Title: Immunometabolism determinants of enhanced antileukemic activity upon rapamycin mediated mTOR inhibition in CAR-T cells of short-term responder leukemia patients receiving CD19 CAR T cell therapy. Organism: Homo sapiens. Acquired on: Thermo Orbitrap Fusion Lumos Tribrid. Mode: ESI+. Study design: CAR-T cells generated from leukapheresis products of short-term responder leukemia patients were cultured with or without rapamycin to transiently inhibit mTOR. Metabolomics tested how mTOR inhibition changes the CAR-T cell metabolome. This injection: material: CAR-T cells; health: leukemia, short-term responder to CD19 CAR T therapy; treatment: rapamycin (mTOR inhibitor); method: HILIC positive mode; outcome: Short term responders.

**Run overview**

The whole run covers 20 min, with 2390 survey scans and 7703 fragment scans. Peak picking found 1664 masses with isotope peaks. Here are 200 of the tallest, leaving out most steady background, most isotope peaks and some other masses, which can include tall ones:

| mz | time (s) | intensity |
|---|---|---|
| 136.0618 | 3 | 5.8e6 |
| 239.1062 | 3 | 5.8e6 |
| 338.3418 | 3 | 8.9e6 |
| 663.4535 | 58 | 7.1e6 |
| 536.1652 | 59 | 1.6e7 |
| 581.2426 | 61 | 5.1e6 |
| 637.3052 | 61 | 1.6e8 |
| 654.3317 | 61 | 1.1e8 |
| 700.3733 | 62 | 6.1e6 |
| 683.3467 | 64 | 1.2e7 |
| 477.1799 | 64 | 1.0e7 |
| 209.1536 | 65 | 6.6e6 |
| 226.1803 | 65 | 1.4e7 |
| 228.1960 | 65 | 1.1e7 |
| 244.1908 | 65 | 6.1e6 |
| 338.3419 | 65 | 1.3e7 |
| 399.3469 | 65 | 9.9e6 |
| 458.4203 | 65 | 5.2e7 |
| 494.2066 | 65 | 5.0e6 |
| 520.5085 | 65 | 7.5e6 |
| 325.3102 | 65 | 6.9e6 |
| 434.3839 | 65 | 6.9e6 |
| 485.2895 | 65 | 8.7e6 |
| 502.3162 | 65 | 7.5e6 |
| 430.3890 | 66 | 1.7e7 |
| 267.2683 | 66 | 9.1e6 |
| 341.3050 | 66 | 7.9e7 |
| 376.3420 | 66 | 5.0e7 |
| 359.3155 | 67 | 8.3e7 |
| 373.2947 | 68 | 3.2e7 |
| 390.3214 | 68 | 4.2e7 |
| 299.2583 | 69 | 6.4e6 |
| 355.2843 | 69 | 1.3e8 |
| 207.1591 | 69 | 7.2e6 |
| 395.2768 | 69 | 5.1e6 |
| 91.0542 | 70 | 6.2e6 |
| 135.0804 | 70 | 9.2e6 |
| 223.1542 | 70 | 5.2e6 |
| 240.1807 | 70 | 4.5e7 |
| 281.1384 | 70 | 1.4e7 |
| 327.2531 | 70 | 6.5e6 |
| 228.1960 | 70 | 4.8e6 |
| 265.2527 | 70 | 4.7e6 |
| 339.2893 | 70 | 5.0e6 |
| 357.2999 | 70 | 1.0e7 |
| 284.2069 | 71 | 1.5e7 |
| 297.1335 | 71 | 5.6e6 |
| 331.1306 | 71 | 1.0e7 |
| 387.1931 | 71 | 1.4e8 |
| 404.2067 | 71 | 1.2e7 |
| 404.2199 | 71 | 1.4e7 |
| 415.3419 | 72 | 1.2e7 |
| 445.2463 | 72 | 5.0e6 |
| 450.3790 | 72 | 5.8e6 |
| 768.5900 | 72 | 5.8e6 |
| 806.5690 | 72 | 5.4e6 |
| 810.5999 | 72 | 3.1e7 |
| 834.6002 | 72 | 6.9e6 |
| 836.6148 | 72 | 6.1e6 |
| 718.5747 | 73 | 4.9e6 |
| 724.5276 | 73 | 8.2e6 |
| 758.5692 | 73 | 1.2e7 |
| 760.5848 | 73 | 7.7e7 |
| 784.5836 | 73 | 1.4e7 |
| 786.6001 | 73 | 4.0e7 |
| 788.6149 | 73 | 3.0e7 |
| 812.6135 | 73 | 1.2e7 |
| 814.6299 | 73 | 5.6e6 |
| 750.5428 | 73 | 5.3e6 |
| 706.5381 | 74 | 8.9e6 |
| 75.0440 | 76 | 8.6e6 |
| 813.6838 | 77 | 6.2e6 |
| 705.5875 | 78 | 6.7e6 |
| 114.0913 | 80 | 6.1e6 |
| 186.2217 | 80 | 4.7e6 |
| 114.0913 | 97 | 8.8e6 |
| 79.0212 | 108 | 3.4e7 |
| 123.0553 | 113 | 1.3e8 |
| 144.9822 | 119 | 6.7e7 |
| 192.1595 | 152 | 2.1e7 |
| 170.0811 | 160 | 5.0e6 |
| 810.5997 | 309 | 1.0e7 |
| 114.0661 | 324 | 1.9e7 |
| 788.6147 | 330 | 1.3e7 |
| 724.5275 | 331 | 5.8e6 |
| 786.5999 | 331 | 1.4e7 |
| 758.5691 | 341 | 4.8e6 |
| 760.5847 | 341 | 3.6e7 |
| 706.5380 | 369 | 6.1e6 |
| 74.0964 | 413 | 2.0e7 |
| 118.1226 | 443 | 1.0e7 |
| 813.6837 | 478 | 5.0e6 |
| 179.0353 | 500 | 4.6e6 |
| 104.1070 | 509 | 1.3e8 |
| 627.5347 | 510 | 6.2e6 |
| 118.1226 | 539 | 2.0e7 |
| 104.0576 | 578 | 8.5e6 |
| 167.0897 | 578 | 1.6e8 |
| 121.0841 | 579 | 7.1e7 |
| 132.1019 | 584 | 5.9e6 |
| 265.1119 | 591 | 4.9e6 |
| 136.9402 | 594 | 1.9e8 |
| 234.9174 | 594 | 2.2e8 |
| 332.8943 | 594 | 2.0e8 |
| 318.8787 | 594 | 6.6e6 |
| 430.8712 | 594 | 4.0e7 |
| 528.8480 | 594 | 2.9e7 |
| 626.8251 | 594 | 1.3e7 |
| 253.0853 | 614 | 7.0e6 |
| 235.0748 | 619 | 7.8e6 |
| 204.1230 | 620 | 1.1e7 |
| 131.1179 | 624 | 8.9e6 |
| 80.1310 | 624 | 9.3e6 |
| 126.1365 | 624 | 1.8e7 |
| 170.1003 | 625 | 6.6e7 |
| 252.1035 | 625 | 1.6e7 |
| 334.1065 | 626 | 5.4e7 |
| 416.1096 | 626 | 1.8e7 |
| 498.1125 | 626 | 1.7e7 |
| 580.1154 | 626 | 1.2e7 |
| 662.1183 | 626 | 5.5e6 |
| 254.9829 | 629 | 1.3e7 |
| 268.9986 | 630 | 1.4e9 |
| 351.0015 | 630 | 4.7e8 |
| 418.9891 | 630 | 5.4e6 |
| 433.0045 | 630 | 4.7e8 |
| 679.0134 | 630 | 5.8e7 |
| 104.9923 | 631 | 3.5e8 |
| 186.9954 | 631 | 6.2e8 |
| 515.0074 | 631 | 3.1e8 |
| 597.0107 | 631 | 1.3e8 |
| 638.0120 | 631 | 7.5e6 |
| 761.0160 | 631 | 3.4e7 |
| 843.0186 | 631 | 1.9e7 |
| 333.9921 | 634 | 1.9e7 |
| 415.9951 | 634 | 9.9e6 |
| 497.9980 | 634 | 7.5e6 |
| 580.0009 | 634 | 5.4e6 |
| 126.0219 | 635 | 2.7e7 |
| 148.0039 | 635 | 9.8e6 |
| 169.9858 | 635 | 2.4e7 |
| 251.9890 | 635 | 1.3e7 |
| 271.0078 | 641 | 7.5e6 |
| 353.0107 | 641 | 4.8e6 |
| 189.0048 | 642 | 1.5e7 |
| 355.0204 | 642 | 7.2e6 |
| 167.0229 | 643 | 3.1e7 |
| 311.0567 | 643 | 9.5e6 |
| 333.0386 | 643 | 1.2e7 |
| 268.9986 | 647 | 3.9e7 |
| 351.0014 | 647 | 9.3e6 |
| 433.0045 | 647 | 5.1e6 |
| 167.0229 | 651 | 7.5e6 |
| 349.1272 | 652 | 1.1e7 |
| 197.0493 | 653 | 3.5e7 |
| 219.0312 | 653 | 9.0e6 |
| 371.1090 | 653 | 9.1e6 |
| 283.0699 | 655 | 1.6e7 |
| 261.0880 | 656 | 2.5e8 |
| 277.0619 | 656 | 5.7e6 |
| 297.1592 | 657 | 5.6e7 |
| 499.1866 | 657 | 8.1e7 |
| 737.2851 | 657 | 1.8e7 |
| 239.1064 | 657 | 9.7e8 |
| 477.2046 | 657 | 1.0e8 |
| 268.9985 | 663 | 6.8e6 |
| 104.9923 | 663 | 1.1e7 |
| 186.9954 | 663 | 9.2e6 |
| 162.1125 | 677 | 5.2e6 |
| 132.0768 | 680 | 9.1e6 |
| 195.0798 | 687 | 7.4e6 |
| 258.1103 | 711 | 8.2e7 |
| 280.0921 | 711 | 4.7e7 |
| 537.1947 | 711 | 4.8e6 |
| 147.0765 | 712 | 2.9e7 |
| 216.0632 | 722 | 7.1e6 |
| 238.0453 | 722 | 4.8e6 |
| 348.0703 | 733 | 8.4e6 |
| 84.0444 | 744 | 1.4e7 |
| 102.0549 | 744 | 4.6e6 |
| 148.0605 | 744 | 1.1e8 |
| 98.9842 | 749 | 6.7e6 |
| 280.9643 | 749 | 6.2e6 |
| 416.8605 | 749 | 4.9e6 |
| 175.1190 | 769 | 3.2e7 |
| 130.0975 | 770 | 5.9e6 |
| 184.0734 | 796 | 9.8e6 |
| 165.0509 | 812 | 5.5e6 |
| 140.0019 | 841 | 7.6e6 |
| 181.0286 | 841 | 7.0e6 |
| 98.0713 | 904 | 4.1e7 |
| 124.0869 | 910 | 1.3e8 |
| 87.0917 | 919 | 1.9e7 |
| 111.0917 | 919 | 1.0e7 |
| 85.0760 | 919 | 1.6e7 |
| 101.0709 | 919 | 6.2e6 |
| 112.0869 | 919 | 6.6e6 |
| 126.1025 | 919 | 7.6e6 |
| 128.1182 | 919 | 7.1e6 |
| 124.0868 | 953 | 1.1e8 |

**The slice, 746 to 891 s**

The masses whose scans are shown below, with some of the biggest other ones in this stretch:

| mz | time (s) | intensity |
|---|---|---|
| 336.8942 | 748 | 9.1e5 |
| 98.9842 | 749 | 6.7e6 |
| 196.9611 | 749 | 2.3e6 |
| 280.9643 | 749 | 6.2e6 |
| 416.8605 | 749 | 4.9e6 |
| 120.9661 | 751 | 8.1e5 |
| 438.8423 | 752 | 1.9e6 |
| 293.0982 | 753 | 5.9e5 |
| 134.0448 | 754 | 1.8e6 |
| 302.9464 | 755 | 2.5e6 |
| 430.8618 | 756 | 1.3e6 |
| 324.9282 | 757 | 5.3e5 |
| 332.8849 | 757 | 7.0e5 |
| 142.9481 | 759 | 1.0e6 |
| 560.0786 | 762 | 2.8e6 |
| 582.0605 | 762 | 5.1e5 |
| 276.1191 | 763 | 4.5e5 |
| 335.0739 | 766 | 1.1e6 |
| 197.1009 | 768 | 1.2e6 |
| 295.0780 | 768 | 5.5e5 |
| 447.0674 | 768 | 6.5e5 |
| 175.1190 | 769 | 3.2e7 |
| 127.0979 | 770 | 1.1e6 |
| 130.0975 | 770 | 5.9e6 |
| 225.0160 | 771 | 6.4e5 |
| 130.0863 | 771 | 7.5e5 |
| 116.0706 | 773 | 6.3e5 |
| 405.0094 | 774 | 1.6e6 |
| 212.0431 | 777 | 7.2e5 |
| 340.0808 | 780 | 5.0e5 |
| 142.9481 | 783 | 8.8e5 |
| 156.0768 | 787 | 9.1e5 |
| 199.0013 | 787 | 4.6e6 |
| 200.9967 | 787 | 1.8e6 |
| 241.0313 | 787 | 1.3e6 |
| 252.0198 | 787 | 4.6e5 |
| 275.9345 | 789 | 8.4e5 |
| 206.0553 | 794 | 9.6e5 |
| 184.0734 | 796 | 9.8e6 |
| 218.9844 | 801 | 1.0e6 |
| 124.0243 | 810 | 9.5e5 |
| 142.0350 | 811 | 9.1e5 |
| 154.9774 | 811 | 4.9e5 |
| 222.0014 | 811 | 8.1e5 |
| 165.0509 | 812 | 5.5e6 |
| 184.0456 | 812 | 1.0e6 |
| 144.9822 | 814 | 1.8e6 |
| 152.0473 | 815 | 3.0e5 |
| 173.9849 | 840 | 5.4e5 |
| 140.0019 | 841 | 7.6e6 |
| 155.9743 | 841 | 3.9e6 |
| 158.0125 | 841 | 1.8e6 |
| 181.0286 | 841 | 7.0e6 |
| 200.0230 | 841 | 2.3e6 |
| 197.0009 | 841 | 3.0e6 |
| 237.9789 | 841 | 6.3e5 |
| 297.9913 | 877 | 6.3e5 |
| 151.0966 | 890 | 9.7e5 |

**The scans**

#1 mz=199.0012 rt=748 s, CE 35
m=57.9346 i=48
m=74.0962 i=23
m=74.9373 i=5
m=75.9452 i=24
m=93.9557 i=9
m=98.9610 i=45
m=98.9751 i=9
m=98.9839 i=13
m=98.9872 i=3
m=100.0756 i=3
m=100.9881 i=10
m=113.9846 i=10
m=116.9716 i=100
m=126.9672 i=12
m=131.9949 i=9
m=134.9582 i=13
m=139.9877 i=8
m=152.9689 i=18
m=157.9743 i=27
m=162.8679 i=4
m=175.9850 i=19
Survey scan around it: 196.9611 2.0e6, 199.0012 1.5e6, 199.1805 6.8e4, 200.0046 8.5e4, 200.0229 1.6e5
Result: Reads as inorganic or metal-containing ion. (p = 0.80)

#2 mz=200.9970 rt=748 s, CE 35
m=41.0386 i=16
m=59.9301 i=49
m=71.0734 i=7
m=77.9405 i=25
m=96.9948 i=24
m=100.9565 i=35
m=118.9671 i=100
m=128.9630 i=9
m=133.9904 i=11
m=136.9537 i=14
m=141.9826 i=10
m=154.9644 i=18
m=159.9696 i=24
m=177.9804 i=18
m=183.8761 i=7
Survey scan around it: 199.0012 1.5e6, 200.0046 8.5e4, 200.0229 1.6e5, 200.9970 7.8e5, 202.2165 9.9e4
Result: Reads as inorganic or metal-containing ion. (p = 0.80)

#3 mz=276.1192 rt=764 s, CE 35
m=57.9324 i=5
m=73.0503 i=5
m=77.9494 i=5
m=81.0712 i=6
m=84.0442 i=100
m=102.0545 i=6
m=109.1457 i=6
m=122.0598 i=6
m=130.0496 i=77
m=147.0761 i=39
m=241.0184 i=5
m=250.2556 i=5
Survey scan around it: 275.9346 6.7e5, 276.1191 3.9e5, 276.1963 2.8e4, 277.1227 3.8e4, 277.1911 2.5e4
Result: Ion formula C10H18N3O6+; adduct and structure open. (p = 1.00). Class: Carboxylic acids and derivatives.
Fragment ions: m/z 147.0761 C5H11N2O3+; m/z 130.0496 C5H8NO3+; m/z 122.0598 C7H8NO+; m/z 102.0545 C4H8NO2+; m/z 84.0442 C4H6NO+

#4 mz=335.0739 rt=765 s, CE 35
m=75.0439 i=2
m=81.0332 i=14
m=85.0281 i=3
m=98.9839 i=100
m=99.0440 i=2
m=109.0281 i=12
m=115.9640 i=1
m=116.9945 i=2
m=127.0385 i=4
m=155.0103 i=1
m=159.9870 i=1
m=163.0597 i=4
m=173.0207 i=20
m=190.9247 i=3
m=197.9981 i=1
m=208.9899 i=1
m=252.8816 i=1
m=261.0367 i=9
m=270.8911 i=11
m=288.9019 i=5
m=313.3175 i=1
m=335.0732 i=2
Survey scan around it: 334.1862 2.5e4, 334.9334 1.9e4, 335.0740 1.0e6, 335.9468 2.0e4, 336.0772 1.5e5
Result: C9H20O11P+; most likely C9H19O11P as [M+H]+. No structure assigned. (p = 0.99).
Possible structures for C9H19O11P [M+H]+ (probability): 0.39 Glycerylphosphoinositol, O=P(O)(OCC(O)CO)OC1C(O)C(O)C(O)C(O)C1O; 0.04 O=P(O)(OCC(O)CO)OC1OC(CO)C(O)C(O)C1O; 0.03 O=P(O)(OC(CO)CO)OC1C(O)C(O)C(O)C(O)C1O (in silico); 0.54 other
Fragment ions: m/z 335.0732 precursor; m/z 261.0367 C6H14O9P+; m/z 173.0207 C3H10O6P+; m/z 109.0281 C6H5O2+; m/z 98.9839 H4O4P+; m/z 81.0332 C5H5O+

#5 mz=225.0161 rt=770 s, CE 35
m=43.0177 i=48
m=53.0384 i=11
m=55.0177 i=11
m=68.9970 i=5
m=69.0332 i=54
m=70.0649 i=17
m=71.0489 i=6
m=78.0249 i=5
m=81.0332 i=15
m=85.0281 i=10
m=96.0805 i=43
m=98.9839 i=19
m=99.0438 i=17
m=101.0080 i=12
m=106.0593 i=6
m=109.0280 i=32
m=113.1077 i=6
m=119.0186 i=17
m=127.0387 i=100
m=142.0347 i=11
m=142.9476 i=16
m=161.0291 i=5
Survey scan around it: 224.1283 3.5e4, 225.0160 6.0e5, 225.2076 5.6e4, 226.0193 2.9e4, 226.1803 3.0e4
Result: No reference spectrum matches. No confident formula. Mass differences fit H3PO4 to 127.0387. Fragments with one fitting formula: 127.0387 C6H7O3+, 99.0438 C5H7O2+, 85.0281 C4H5O2+, 81.0332 C5H5O+, 71.0489 C4H7O+, 70.0649 C4H8N+, 69.0332 C4H5O+, 55.0177 C3H3O+, 53.0384 C4H5+, 43.0177 C2H3O+.

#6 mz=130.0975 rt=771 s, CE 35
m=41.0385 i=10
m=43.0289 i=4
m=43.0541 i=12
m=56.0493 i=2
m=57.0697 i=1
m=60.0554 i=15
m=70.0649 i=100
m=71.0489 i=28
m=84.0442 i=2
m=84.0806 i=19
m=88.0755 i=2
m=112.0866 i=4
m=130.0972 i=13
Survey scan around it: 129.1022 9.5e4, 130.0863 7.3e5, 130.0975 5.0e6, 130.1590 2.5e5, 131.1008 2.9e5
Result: Ion formula C5H12N3O+; adduct and structure open. Possibly formed in the source. (p = 0.99).
Fragment ions: m/z 130.0972 precursor; m/z 71.0489 C4H7O+; m/z 70.0649 C4H8N+; m/z 43.0541 C3H7+; m/z 41.0385 C3H5+

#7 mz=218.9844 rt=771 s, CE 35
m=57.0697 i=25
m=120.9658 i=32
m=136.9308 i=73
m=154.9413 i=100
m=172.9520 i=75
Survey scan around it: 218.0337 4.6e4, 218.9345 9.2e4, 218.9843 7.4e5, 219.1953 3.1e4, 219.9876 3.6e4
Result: Reads as inorganic or metal-containing ion. (p = 0.65)

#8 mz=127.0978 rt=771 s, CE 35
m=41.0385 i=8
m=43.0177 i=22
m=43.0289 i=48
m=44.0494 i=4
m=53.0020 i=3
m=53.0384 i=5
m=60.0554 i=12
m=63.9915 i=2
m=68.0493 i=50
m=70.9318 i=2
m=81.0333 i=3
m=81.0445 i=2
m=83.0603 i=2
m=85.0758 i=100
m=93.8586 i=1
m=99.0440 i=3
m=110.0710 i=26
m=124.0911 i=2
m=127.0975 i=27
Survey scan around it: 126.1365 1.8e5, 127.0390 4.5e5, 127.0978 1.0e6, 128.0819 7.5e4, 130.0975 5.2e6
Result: C5H11N4+; most likely C5H10N4 as [M+H]+. No structure assigned. (p = 0.97). Class: Organonitrogen compounds.
Possible structures for C5H10N4 [M+H]+ (probability): 0.50 2-(3-cyanopropyl)guanidine, N#CCCCN=C(N)N; 0.03 CC1CC=NN1C(=N)N (in silico); 0.47 other
Fragment ions: m/z 127.0975 precursor; m/z 110.0710 C5H8N3+; m/z 85.0758 C4H9N2+; m/z 68.0493 C4H6N+; m/z 41.0385 C3H5+

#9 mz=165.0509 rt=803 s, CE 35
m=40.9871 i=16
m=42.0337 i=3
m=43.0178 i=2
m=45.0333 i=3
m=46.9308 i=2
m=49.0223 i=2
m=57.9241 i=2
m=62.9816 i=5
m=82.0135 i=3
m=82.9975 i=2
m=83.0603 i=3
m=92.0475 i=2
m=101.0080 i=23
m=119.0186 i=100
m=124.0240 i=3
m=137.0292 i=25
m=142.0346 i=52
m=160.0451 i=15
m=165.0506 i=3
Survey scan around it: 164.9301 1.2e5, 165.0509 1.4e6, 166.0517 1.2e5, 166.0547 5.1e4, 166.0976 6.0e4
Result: Probably not a sample metabolite as such: magnesium adduct ion, MgC6H9N2O2+. (p = 0.65)

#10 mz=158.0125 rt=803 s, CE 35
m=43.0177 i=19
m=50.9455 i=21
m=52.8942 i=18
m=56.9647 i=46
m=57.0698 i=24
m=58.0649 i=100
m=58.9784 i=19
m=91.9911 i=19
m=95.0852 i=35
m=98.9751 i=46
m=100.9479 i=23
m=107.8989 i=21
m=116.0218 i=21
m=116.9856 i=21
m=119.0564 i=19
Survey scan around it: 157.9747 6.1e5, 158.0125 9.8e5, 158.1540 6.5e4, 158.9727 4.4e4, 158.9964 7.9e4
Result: Reads as inorganic or metal-containing ion. This scan alone may not settle the call. (p = 0.78)

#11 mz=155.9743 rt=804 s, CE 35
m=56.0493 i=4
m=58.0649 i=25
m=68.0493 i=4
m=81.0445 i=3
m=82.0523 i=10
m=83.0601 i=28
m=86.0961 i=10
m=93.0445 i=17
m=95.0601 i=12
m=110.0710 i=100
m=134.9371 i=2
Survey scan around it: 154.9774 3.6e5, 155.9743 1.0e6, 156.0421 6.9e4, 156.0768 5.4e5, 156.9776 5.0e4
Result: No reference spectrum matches. No confident formula.

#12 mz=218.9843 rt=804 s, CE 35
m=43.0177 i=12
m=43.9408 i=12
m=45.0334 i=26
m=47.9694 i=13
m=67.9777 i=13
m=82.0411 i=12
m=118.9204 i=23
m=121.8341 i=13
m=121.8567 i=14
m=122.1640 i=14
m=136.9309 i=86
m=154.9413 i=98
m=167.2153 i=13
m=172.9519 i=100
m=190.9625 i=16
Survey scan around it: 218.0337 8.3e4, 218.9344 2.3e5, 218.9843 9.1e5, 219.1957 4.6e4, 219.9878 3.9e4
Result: Reads as inorganic or metal-containing ion. (p = 0.80)

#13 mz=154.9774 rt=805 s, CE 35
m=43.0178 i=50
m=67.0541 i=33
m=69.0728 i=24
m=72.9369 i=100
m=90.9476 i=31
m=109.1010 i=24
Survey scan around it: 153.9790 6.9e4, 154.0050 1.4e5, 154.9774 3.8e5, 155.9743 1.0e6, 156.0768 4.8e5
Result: Reads as inorganic or metal-containing ion. This scan alone may not settle the call. (p = 0.78)

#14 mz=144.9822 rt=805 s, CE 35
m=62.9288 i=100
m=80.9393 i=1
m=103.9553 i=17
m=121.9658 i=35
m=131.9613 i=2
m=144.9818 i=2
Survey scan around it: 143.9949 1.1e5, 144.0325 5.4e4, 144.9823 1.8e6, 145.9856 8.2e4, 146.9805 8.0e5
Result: Reads as inorganic or metal-containing ion. (p = 0.80)

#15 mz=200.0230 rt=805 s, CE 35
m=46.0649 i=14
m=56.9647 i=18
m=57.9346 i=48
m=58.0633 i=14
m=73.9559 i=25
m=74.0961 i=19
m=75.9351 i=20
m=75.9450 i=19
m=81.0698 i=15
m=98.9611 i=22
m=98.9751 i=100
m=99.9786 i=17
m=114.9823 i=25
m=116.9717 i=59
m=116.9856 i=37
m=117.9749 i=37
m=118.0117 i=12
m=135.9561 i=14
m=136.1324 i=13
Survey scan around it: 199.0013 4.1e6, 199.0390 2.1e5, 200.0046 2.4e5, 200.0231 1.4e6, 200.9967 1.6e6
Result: Reads as inorganic or metal-containing ion. (p = 0.80)

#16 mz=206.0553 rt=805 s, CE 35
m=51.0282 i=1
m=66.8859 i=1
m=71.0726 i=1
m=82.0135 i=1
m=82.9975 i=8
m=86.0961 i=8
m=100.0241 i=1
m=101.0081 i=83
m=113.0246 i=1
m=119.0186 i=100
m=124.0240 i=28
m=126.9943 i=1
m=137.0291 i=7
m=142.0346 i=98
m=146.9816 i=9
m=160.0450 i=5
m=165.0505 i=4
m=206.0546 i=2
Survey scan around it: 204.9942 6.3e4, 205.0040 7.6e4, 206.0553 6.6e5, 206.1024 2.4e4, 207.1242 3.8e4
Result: Best ion formula, uncertain: C5H14NNaO4P+.

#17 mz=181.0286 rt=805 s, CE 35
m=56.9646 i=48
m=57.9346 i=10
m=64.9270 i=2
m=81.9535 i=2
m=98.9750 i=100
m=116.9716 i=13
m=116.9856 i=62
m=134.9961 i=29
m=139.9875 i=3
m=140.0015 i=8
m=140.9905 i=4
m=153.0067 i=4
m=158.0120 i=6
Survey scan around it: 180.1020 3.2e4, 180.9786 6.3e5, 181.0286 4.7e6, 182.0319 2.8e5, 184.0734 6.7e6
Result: Reads as inorganic or metal-containing ion. (p = 0.80)

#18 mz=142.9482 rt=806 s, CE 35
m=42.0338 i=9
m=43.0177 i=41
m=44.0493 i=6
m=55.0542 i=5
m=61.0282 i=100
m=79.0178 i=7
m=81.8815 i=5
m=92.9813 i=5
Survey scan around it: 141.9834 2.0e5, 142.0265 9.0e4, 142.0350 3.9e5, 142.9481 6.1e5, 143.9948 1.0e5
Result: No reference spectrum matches. No confident formula.

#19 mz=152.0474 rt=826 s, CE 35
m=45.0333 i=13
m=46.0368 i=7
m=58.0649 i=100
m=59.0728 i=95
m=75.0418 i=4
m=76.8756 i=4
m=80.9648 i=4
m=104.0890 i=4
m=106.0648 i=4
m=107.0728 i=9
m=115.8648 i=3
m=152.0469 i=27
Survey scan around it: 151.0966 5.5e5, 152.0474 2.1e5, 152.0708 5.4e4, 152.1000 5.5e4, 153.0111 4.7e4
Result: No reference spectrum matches. Tentative formulas, best first: C5H11ClNO2+ 0.44. Fragments with one fitting formula: 58.0649 C3H8N+, 45.0333 C2H5O+.

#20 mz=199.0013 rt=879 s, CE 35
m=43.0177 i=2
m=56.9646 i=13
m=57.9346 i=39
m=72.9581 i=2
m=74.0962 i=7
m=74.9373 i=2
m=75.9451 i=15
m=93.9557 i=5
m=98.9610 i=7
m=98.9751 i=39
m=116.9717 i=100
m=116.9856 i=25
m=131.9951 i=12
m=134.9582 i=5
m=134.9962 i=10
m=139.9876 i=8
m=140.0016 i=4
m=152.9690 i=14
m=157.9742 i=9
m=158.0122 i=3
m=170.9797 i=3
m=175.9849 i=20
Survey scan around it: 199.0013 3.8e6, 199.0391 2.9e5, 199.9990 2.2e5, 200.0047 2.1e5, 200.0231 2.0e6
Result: Reads as inorganic or metal-containing ion. (p = 0.80)

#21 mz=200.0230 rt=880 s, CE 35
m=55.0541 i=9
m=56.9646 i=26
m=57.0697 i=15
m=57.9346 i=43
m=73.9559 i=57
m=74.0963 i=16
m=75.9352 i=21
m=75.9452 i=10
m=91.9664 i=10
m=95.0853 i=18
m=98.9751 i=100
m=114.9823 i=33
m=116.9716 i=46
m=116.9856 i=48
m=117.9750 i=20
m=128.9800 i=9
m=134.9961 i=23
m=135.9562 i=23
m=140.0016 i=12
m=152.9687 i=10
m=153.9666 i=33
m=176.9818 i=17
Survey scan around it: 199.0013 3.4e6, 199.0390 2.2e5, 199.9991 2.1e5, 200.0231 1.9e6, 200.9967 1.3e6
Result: Reads as inorganic or metal-containing ion. (p = 0.80)

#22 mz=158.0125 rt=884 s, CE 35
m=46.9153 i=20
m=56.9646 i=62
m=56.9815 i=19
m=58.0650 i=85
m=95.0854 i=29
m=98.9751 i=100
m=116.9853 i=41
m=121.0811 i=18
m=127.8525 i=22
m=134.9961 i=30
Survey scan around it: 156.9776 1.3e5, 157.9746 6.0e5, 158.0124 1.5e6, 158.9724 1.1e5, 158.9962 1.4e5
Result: Reads as inorganic or metal-containing ion. (p = 0.80)

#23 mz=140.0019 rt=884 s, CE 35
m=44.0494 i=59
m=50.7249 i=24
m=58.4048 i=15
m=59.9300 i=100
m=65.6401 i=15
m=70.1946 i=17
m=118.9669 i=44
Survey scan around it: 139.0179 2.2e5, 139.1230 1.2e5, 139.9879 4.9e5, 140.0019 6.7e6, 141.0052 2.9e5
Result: Reads as inorganic or metal-containing ion. This scan alone may not settle the call. (p = 0.78)

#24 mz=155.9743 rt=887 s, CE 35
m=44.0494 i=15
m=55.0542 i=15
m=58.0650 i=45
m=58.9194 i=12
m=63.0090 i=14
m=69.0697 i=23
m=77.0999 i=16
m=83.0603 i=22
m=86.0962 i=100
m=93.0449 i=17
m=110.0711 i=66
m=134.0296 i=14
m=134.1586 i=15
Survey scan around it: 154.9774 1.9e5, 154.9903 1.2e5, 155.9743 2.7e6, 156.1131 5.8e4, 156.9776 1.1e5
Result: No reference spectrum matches. No confident formula.

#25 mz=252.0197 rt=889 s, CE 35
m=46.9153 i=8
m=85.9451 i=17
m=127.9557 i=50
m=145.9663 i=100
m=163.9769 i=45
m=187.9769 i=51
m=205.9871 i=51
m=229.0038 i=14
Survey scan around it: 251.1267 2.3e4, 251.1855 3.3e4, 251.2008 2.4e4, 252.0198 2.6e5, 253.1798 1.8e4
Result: Reads as inorganic or metal-containing ion. (p = 0.80)

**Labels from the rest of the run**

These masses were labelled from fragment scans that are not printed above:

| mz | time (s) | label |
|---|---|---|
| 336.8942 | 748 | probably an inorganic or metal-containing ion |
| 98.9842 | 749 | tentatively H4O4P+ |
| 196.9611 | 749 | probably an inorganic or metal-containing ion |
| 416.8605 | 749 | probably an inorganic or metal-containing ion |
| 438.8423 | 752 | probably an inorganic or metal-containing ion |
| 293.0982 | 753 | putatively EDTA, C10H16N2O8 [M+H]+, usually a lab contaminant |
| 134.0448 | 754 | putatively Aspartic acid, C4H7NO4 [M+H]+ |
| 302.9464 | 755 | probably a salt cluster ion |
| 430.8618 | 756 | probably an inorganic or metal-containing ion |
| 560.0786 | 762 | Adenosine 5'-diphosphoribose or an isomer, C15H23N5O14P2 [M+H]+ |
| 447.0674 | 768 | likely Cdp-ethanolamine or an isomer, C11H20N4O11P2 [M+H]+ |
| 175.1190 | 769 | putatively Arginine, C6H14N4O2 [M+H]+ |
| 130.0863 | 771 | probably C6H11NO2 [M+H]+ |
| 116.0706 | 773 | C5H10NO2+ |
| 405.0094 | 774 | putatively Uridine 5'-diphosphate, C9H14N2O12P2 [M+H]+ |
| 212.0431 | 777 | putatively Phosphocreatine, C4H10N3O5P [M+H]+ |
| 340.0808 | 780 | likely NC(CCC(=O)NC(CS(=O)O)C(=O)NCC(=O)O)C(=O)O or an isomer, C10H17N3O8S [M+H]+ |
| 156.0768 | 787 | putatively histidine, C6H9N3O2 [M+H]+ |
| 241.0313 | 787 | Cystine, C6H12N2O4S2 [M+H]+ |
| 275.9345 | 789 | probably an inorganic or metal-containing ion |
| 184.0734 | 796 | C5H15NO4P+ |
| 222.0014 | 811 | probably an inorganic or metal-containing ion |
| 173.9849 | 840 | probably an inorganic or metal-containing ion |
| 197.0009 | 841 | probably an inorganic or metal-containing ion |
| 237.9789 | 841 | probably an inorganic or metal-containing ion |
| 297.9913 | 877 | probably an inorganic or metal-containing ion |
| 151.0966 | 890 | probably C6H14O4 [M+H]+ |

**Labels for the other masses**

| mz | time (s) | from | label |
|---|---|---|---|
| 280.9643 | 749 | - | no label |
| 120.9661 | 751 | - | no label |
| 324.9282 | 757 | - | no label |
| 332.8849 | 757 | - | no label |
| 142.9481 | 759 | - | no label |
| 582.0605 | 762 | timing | probably [M+Na]+ of the molecule that gives 560.0786 (Adenosine 5'-diphosphoribose or an isomer) |
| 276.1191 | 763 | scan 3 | C10H18N3O6+ |
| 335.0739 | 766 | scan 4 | probably C9H19O11P [M+H]+ |
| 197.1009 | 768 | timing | probably [M+Na]+ of the molecule that gives 175.1190 (putatively Arginine) |
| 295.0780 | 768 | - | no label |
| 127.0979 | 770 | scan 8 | probably C5H10N4 [M+H]+ |
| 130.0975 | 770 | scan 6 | C5H12N3O+ |
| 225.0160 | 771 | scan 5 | no label |
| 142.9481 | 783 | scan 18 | no label |
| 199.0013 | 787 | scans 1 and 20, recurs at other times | probably an inorganic or metal-containing ion (perhaps background, or a peak's tail) |
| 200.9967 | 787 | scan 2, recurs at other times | probably an inorganic or metal-containing ion (perhaps background, or a peak's tail) |
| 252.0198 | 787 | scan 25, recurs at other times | probably an inorganic or metal-containing ion (perhaps background, or a peak's tail) |
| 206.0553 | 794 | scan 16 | tentatively C5H14NNaO4P+ |
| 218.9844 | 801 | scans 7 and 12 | probably an inorganic or metal-containing ion |
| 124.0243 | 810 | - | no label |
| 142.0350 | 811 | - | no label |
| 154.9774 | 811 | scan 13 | probably an inorganic or metal-containing ion |
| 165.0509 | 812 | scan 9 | probably a magnesium adduct ion |
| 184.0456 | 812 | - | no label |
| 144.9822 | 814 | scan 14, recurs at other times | probably an inorganic or metal-containing ion (perhaps background, or a peak's tail) |
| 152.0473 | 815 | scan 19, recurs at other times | no label (perhaps background, or a peak's tail) |
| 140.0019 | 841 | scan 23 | probably an inorganic or metal-containing ion |
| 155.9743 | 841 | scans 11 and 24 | no label |
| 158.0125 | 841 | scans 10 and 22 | probably an inorganic or metal-containing ion |
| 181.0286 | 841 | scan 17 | probably an inorganic or metal-containing ion |
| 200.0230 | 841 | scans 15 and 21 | probably an inorganic or metal-containing ion |

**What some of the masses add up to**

- At 762 s, 2 masses probably come from one molecule, Adenosine 5'-diphosphoribose or an isomer (C15H23N5O14P2): 560.0786 [M+H]+ and 582.0605 [M+Na]+.
- At 769 s, 2 masses probably come from one molecule, putatively Arginine (C6H14N4O2): 175.1190 [M+H]+ and 197.1009 [M+Na]+.